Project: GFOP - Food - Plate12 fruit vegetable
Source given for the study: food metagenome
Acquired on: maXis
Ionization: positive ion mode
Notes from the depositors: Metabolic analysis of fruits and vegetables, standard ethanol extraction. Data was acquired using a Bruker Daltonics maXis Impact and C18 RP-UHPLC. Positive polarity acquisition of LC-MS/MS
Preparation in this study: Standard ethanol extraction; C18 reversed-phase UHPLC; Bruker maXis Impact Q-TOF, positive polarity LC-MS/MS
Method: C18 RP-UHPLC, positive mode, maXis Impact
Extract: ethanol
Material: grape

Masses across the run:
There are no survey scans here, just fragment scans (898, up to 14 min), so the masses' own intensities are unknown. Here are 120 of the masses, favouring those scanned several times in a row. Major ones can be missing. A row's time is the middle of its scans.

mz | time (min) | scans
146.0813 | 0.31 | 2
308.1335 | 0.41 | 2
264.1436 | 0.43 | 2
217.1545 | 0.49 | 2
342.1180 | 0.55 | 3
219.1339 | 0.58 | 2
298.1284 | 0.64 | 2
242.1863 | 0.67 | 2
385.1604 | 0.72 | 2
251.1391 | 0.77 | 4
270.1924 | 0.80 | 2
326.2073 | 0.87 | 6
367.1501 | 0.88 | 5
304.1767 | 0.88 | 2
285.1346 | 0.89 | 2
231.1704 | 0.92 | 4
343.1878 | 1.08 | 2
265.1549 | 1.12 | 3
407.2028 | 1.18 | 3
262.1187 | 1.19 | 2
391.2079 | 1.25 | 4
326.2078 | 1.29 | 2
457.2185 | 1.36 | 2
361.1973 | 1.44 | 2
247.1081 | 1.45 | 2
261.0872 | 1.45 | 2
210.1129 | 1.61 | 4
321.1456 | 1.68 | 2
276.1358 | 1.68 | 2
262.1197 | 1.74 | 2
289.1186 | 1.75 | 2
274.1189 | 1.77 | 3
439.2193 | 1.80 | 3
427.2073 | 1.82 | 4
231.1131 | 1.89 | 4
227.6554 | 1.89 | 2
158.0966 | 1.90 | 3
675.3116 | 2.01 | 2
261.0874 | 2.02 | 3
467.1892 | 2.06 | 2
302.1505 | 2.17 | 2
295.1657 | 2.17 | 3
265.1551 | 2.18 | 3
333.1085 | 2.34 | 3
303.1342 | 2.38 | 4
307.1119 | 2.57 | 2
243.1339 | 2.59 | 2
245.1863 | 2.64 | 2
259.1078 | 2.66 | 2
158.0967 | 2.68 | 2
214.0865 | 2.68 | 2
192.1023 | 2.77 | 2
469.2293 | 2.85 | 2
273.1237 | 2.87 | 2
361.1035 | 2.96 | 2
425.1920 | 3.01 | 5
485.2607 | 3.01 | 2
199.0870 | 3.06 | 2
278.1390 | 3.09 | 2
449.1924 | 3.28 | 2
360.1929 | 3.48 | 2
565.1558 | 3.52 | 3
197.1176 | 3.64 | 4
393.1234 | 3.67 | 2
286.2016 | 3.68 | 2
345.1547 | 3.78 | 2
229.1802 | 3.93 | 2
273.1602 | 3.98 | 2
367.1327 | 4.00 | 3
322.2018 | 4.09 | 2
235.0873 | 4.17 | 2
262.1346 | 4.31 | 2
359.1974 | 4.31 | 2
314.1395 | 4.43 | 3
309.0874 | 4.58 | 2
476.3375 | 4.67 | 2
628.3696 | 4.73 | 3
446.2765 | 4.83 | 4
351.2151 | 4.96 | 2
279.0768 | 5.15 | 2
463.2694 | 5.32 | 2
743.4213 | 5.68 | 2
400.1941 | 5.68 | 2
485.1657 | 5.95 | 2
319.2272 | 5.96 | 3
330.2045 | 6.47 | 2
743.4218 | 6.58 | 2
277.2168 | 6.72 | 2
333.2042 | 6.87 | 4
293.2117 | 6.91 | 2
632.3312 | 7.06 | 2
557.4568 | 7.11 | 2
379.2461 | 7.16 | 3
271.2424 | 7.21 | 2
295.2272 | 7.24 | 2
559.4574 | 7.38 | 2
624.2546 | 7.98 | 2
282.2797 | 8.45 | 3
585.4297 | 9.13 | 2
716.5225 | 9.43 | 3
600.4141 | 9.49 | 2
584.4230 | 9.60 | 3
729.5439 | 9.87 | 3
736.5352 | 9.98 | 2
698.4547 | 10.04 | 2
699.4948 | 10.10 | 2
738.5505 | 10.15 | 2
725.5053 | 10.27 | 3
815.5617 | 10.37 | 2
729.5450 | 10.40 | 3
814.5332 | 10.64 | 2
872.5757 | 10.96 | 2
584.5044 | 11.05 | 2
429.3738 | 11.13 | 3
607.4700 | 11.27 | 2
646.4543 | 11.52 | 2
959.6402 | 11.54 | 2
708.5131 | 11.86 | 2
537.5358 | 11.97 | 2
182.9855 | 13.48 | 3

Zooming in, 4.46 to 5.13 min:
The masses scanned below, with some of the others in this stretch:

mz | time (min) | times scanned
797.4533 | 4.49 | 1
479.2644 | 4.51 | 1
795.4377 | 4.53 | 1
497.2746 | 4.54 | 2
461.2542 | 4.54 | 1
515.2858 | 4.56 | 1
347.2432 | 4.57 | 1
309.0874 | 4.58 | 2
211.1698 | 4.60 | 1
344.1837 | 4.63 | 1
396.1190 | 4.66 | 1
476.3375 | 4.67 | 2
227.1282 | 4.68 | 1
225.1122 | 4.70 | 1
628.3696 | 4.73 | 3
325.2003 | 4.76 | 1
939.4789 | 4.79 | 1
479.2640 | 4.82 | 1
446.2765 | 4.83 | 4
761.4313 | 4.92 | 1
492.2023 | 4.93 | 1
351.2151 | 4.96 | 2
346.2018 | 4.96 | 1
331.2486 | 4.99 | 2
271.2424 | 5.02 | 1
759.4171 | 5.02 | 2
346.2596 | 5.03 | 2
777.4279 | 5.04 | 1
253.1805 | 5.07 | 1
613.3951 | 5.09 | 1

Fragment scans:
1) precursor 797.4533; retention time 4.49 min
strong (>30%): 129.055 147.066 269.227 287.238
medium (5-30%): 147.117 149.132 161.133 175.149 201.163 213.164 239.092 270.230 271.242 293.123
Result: Small ions: 161.133 C12H17+, 149.132 C11H17+, 147.117 C11H15+, 147.066 C6H11O4+, 129.055 C6H9O3+.

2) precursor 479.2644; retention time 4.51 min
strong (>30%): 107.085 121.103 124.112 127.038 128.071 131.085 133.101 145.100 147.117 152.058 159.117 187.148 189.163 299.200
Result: Composition C26H39O8+; not identified further.
Peak formulas, by exact mass:
  107.085: C8H11+
  131.085: C10H11+
  133.101: C10H13+
  147.117: C11H15+
  159.117: C12H15+
  187.148: C14H19+
  189.163: C14H21+
  299.200: C20H27O2+

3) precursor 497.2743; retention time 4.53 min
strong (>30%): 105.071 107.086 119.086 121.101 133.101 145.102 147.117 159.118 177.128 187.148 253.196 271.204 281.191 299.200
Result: Best ion formula, uncertain: C26H41O9+.
Peak formulas, by exact mass:
  107.086: C8H11+
  119.086: C9H11+
  121.101: C9H13+
  133.101: C10H13+
  145.102: C11H13+
  147.117: C11H15+
  159.118: C12H15+
  177.128: C12H17O+
  187.148: C14H19+
  253.196: C19H25+
  299.200: C20H27O2+

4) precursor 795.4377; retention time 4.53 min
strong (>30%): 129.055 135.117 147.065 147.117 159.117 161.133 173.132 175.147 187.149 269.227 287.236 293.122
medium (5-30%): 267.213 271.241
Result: Small ions: 161.133 C12H17+, 159.117 C12H15+, 147.117 C11H15+, 135.117 C10H15+, 129.055 C6H9O3+.

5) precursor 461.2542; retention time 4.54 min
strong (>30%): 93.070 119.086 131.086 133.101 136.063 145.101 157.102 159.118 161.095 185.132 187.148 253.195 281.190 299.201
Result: Losses from the precursor: C6H10O5 to 299.201, C6H12O6 to 281.190. Small ions: 159.118 C12H15+, 157.102 C12H13+, 133.101 C10H13+, 131.086 C10H11+, 119.086 C9H11+, 93.070 C7H9+.

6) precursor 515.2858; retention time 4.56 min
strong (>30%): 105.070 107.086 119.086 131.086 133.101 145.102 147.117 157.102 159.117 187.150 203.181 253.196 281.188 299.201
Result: Best ion formula, uncertain: C26H43O10+.
Peak formulas, by exact mass:
  105.070: C8H9+
  107.086: C8H11+
  119.086: C9H11+
  131.086: C10H11+
  133.101: C10H13+
  145.102: C11H13+
  147.117: C11H15+
  157.102: C12H13+
  159.117: C12H15+
  203.181: C15H23+
  253.196: C19H25+

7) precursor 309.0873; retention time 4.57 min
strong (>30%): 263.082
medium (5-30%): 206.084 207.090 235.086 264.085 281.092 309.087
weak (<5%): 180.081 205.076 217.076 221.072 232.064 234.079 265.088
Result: [M+H]+ of C17H12N2O4, probably Flazin, O=C(O)c1cc2c([nH]c3ccccc32)c(-c2ccc(CO)o2)n1. Class: Harmala alkaloids.
Peak formulas, by exact mass:
  205.076: C14H9N2+
  206.084: C14H10N2+•
  235.086: C15H11N2O+
  263.082: C16H11N2O2+
  281.092: C16H13N2O3+
  309.087: C17H13N2O4+ (precursor)
Possible structures for C17H12N2O4 [M+H]+ (probability):
  Flazin, O=C(O)c1cc2c([nH]c3ccccc32)c(-c2ccc(CO)o2)n1 81%
  other 19%

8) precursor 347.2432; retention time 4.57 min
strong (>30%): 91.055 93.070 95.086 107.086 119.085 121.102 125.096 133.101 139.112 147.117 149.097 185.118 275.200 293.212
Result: A weak lead: FA 18:1;O4, C18H34O6, [M+H]+.
Peak formulas, by exact mass:
  91.055: C7H7+
  93.070: C7H9+
  95.086: C7H11+
  107.086: C8H11+
  119.085: C9H11+
  121.102: C9H13+
  125.096: C8H13O+
  133.101: C10H13+
  139.112: C9H15O+
  147.117: C11H15+
  149.097: C10H13O+
  185.118: C10H17O3+
  275.200: C18H27O2+
  293.212: C18H29O3+

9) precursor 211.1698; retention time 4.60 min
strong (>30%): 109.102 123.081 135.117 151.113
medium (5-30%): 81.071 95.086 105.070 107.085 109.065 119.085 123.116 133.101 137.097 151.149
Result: Likely formula C13H22O2 ([M+H]+, ion C13H23O2+).
Peak formulas, by exact mass:
  81.071: C6H9+
  95.086: C7H11+
  105.070: C8H9+
  107.085: C8H11+
  109.065: C7H9O+
  109.102: C8H13+
  123.081: C8H11O+
  123.116: C9H15+
  133.101: C10H13+
  135.117: C10H15+
  137.097: C9H13O+
  151.113: C10H15O+
  151.149: C11H19+

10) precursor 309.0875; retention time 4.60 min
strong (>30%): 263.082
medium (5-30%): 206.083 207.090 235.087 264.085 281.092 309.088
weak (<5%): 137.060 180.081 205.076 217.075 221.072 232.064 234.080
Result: Composition C17H13N2O4+; not identified further. Class: Harmala alkaloids.
Peak formulas, by exact mass:
  206.083: C14H10N2+•
  235.087: C15H11N2O+
  263.082: C16H11N2O2+
  281.092: C16H13N2O3+
  309.088: C17H13N2O4+ (precursor)

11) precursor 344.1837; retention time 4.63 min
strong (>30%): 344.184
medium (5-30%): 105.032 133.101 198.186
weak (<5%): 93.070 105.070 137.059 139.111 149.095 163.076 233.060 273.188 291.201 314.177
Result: Best ion formula, uncertain: C18H27NNaO4+.
Peak formulas, by exact mass:
  93.070: C7H9+
  105.032: C5H6NaO+
  105.070: C8H9+
  133.101: C10H13+
  137.059: C8H9O2+
  139.111: C9H15O+
  163.076: C10H11O2+
  198.186: C12H24NO+
  344.184: C18H27NNaO4+ (precursor)

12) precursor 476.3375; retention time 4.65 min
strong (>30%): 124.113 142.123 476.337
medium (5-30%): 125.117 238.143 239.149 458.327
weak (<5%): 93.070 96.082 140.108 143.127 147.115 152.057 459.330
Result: Likely formula C28H45NO5 ([M+H]+, ion C28H46NO5+).
Peak formulas, by exact mass:
  124.113: C8H14N+
  142.123: C8H16NO+
  458.327: C28H44NO4+
  476.337: C28H46NO5+ (precursor)

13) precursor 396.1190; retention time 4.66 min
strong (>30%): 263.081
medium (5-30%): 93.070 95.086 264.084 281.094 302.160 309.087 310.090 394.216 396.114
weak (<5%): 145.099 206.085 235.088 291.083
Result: Likely formula C20H17N3O6 ([M+H]+, ion C20H18N3O6+).

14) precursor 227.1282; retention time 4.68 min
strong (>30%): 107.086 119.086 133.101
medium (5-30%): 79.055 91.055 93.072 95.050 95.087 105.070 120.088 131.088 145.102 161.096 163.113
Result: Likely formula C12H18O4 ([M+H]+, ion C12H19O4+).
Peak formulas, by exact mass:
  79.055: C6H7+
  91.055: C7H7+
  95.050: C6H7O+
  105.070: C8H9+
  107.086: C8H11+
  119.086: C9H11+
  133.101: C10H13+
  145.102: C11H13+
  161.096: C11H13O+
  163.113: C11H15O+
Possible structures for C12H18O4 [M+H]+ (probability):
  CC1(O)CC2C3COC(O3)C3(C)OC1CC23 26%
  12-hydroxyjasmonic acid, O=C(O)CC1CCC(=O)C1CC=CCCO 11%
  CC=CC1=C(C)C(O)C(CO)=C(CO)C1O 5%
  other 58%

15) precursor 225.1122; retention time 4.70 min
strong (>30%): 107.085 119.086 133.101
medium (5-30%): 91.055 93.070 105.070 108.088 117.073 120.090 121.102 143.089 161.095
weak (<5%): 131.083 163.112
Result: Likely formula C12H16O4 ([M+H]+, ion C12H17O4+).
Peak formulas, by exact mass:
  91.055: C7H7+
  93.070: C7H9+
  105.070: C8H9+
  107.085: C8H11+
  119.086: C9H11+
  121.102: C9H13+
  133.101: C10H13+
  163.112: C11H15O+
Possible structures for C12H16O4 [M+H]+ (probability):
  adamantane-1,3-dicarboxylic acid, O=C(O)C12CC3CC(C1)CC(C(=O)O)(C3)C2 7%
  CC1OC(=O)C23CC(C)(O)OC2C=CCC13 6%
  Vibralactone B, CC(C)=CCC12C(=O)OC1CC1(CO)OC12 4%
  other 83%

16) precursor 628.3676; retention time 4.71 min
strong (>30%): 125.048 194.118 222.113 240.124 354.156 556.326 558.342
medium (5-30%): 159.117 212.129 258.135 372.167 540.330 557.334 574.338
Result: Losses from the precursor: 3 H2O to 574.338. Small ions: 159.117 C12H15+.

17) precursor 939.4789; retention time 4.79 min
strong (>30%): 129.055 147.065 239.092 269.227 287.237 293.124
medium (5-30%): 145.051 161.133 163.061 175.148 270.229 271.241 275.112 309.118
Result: Small ions: 163.061 C6H11O5+, 161.133 C12H17+, 145.051 C7H5N4+, 129.055 C6H9O3+. Possible markers: 163.061 (hexose oxonium).

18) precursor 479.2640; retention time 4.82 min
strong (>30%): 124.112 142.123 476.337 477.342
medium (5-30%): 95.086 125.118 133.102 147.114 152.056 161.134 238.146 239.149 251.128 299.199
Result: Small ions: 147.114 C6H15N2O2+, 142.123 C8H16NO+, 133.102 C10H13+, 124.112 C8H14N+, 95.086 C7H11+.

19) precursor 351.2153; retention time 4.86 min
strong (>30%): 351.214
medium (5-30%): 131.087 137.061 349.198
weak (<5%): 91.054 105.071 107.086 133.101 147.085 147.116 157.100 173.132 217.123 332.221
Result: Small ions: 133.101 C10H13+, 107.086 C8H11+.

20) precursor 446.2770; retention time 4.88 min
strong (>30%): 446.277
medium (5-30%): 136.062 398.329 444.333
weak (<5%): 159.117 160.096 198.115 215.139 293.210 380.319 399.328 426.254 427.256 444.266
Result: Small ions: 159.117 C12H15+, 136.062 C5H6N5+. Possible markers: 136.062 (protonated adenine).

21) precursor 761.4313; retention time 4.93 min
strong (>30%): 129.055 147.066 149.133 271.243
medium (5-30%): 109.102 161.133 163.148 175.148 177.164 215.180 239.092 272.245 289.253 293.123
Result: Small ions: 163.148 C12H19+, 161.133 C12H17+, 149.133 C11H17+, 147.066 C6H11O4+, 129.055 C6H9O3+, 109.102 C8H13+.

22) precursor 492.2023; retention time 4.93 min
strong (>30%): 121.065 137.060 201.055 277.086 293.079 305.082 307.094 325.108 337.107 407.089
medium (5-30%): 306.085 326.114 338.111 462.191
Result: [M+H]+ of C28H29NO7; best candidate, uncertain: COc1cc(C2Oc3c(OC)cc(C=CC(=O)NCCc4ccc(O)cc4)cc3C2CO)ccc1O. Class: 2-arylbenzofuran flavonoids.
Peak formulas, by exact mass:
  121.065: C8H9O+
  137.060: C8H9O2+
  201.055: C12H9O3+
  277.086: C18H13O3+
  305.082: C19H13O4+
  325.108: C19H17O5+
  337.107: C20H17O5+
  462.191: C27H28NO6+
Possible structures for C28H29NO7 [M+H]+ (probability):
  COc1cc(C2Oc3c(OC)cc(C=CC(=O)NCCc4ccc(O)cc4)cc3C2CO)ccc1O 51%
  other 49%

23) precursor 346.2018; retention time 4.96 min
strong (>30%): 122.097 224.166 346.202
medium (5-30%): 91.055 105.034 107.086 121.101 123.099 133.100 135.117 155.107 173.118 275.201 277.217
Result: Composition C20H28NO4+; not identified further. Class: Benzene and substituted derivatives.
Peak formulas, by exact mass:
  91.055: C7H7+
  105.034: C7H5O+
  107.086: C8H11+
  121.101: C9H13+
  122.097: C8H12N+
  135.117: C10H15+
  155.107: C9H15O2+
  173.118: C9H17O3+
  224.166: C13H22NO2+
  275.201: C18H27O2+
  346.202: C20H28NO4+ (precursor)

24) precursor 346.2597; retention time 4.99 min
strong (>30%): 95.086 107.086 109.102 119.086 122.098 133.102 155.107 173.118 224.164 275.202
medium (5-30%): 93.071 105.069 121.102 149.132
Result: Composition C18H36NO5+; not identified further. Class: Fatty Acyls.
Peak formulas, by exact mass:
  93.071: C7H9+
  95.086: C7H11+
  105.069: C8H9+
  107.086: C8H11+
  109.102: C8H13+
  119.086: C9H11+
  121.102: C9H13+
  133.102: C10H13+
  149.132: C11H17+
  155.107: C9H15O2+
  173.118: C9H17O3+
  275.202: C18H27O2+

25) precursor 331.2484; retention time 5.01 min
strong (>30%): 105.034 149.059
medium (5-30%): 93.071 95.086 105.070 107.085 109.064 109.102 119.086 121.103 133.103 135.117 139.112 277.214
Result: Best ion formula, uncertain: C18H35O5+.
Peak formulas, by exact mass:
  95.086: C7H11+
  105.034: C7H5O+
  105.070: C8H9+
  107.085: C8H11+
  109.064: C7H9O+
  119.086: C9H11+
  135.117: C10H15+
  139.112: C9H15O+
  149.059: C9H9O2+

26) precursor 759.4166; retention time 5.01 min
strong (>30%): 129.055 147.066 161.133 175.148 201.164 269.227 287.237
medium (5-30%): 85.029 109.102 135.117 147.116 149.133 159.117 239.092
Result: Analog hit: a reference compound | CC1OC(OC2C(CO)OC(OC3CCC4(C)C5CCC(C)(C(CO)OC6OC(CO)C(O)C(O)C6O)CC5=CCC4C3(C)C)C(O)C2O)C(O)C(O)C1O | [M+H]+ | delta -34.0055 | -H2O2. 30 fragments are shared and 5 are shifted. Ion C38H63O15+, neutral C38H62O15. The formula is firmer than the structure.
Peak formulas, by exact mass:
  85.029: C4H5O2+
  109.102: C8H13+
  129.055: C6H9O3+
  135.117: C10H15+
  147.066: C6H11O4+
  147.116: C11H15+
  149.133: C11H17+
  159.117: C12H15+
  161.133: C12H17+
  175.148: C13H19+
  239.092: C12H15O5+
  269.227: C20H29+
  287.237: C20H31O+

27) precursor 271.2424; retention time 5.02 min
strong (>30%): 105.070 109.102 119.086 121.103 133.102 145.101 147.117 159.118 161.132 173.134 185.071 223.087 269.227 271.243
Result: Composition C20H31+; not identified further.
Peak formulas, by exact mass:
  105.070: C8H9+
  109.102: C8H13+
  119.086: C9H11+
  133.102: C10H13+
  145.101: C11H13+
  147.117: C11H15+
  159.118: C12H15+
  161.132: C12H17+
  271.243: C20H31+ (precursor)

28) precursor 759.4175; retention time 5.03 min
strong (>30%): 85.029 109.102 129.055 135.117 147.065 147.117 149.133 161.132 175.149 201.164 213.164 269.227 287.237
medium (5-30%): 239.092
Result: Likely formula C38H62O15 ([M+H]+, ion C38H63O15+). Class: Prenol lipids.
Peak formulas, by exact mass:
  85.029: C4H5O2+
  109.102: C8H13+
  129.055: C6H9O3+
  135.117: C10H15+
  147.065: C6H11O4+
  147.117: C11H15+
  149.133: C11H17+
  161.132: C12H17+
  175.149: C13H19+
  201.164: C15H21+
  213.164: C16H21+
  239.092: C12H15O5+
  269.227: C20H29+
  287.237: C20H31O+

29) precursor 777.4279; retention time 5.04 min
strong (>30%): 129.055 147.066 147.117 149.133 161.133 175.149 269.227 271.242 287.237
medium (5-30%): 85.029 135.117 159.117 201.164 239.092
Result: Likely formula C38H64O16 ([M+H]+, ion C38H65O16+).
Peak formulas, by exact mass:
  85.029: C4H5O2+
  129.055: C6H9O3+
  135.117: C10H15+
  147.066: C6H11O4+
  147.117: C11H15+
  149.133: C11H17+
  159.117: C12H15+
  161.133: C12H17+
  175.149: C13H19+
  201.164: C15H21+
  239.092: C12H15O5+
  269.227: C20H29+
  271.242: C20H31+
  287.237: C20H31O+

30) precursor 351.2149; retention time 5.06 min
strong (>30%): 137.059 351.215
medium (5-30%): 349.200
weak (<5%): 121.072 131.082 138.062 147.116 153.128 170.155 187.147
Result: Likely formula C18H32O5 ([M+Na]+, ion C18H32NaO5+). Class: Fatty Acyls. Another ion of the same compound would help confirm this.
Peak formulas, by exact mass:
  137.059: C8H9O2+
  153.128: C10H17O+
  351.215: C18H32NaO5+ (precursor)

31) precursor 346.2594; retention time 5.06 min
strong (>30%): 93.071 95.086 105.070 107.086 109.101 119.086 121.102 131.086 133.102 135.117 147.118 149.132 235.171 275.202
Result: Comes out with scan 30, and together they fit one molecule, C18H32O5, as [M+Na]+ there and [M+NH4]+ here. That would make the ion C18H36NO5+.
Peak formulas, by exact mass:
  93.071: C7H9+
  95.086: C7H11+
  105.070: C8H9+
  107.086: C8H11+
  109.101: C8H13+
  119.086: C9H11+
  121.102: C9H13+
  131.086: C10H11+
  133.102: C10H13+
  135.117: C10H15+
  147.118: C11H15+
  149.132: C11H17+
  275.202: C18H27O2+

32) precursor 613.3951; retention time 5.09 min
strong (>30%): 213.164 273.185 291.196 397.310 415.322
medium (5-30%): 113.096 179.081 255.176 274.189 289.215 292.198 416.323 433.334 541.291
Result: Composition C33H57O10+; not identified further.
Peak formulas, by exact mass:
  113.096: C7H13O+
  213.164: C16H21+
  255.176: C18H23O+
  273.185: C18H25O2+
  291.196: C18H27O3+
  415.322: C27H43O3+
  433.334: C27H45O4+

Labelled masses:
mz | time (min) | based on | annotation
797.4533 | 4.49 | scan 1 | unlabelled
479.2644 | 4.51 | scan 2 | C26H39O8+
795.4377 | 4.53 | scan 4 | unlabelled
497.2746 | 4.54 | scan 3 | tentatively C26H41O9+
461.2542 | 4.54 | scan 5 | unlabelled
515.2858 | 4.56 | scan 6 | tentatively C26H43O10+
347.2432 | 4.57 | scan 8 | tentatively FA 18:1;O4, C18H34O6 [M+H]+
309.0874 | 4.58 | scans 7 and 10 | likely Flazin, C17H12N2O4 [M+H]+
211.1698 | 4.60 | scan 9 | probably C13H22O2 [M+H]+
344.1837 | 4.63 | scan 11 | tentatively C18H27NNaO4+
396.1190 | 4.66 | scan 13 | probably C20H17N3O6 [M+H]+
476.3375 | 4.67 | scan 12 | probably C28H45NO5 [M+H]+
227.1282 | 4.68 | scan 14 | probably C12H18O4 [M+H]+
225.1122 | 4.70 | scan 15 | probably C12H16O4 [M+H]+
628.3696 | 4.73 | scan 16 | unlabelled
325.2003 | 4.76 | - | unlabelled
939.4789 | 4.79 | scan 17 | unlabelled
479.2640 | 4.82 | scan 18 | unlabelled
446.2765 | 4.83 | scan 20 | unlabelled
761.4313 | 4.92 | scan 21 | unlabelled
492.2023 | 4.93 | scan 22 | tentatively COc1cc(C2Oc3c(OC)cc(C=CC(=O)NCCc4ccc(O)cc4)cc3C2CO)ccc1O, C28H29NO7 [M+H]+
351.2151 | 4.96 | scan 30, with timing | probably [M+Na]+ of the molecule that gives 346.2596 (C18H32O5)
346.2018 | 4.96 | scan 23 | C20H28NO4+
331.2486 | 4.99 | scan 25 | tentatively C18H35O5+
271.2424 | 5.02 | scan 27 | C20H31+
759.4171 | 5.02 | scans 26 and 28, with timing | probably [M+H-H2O]+ of the molecule that gives 777.4279 (C38H64O16)
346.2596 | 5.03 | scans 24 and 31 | probably C18H32O5 [M+NH4]+
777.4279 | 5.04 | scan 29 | probably C38H64O16 [M+H]+
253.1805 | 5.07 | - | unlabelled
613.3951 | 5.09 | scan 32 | C33H57O10+

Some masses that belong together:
- At 5.03 min, 2 masses probably come from one molecule, C18H32O5: 346.2596 [M+NH4]+ and 351.2151 [M+Na]+.
- At 5.04 min, 2 masses probably come from one molecule, C38H64O16: 777.4279 [M+H]+ and 759.4171 [M+H-H2O]+.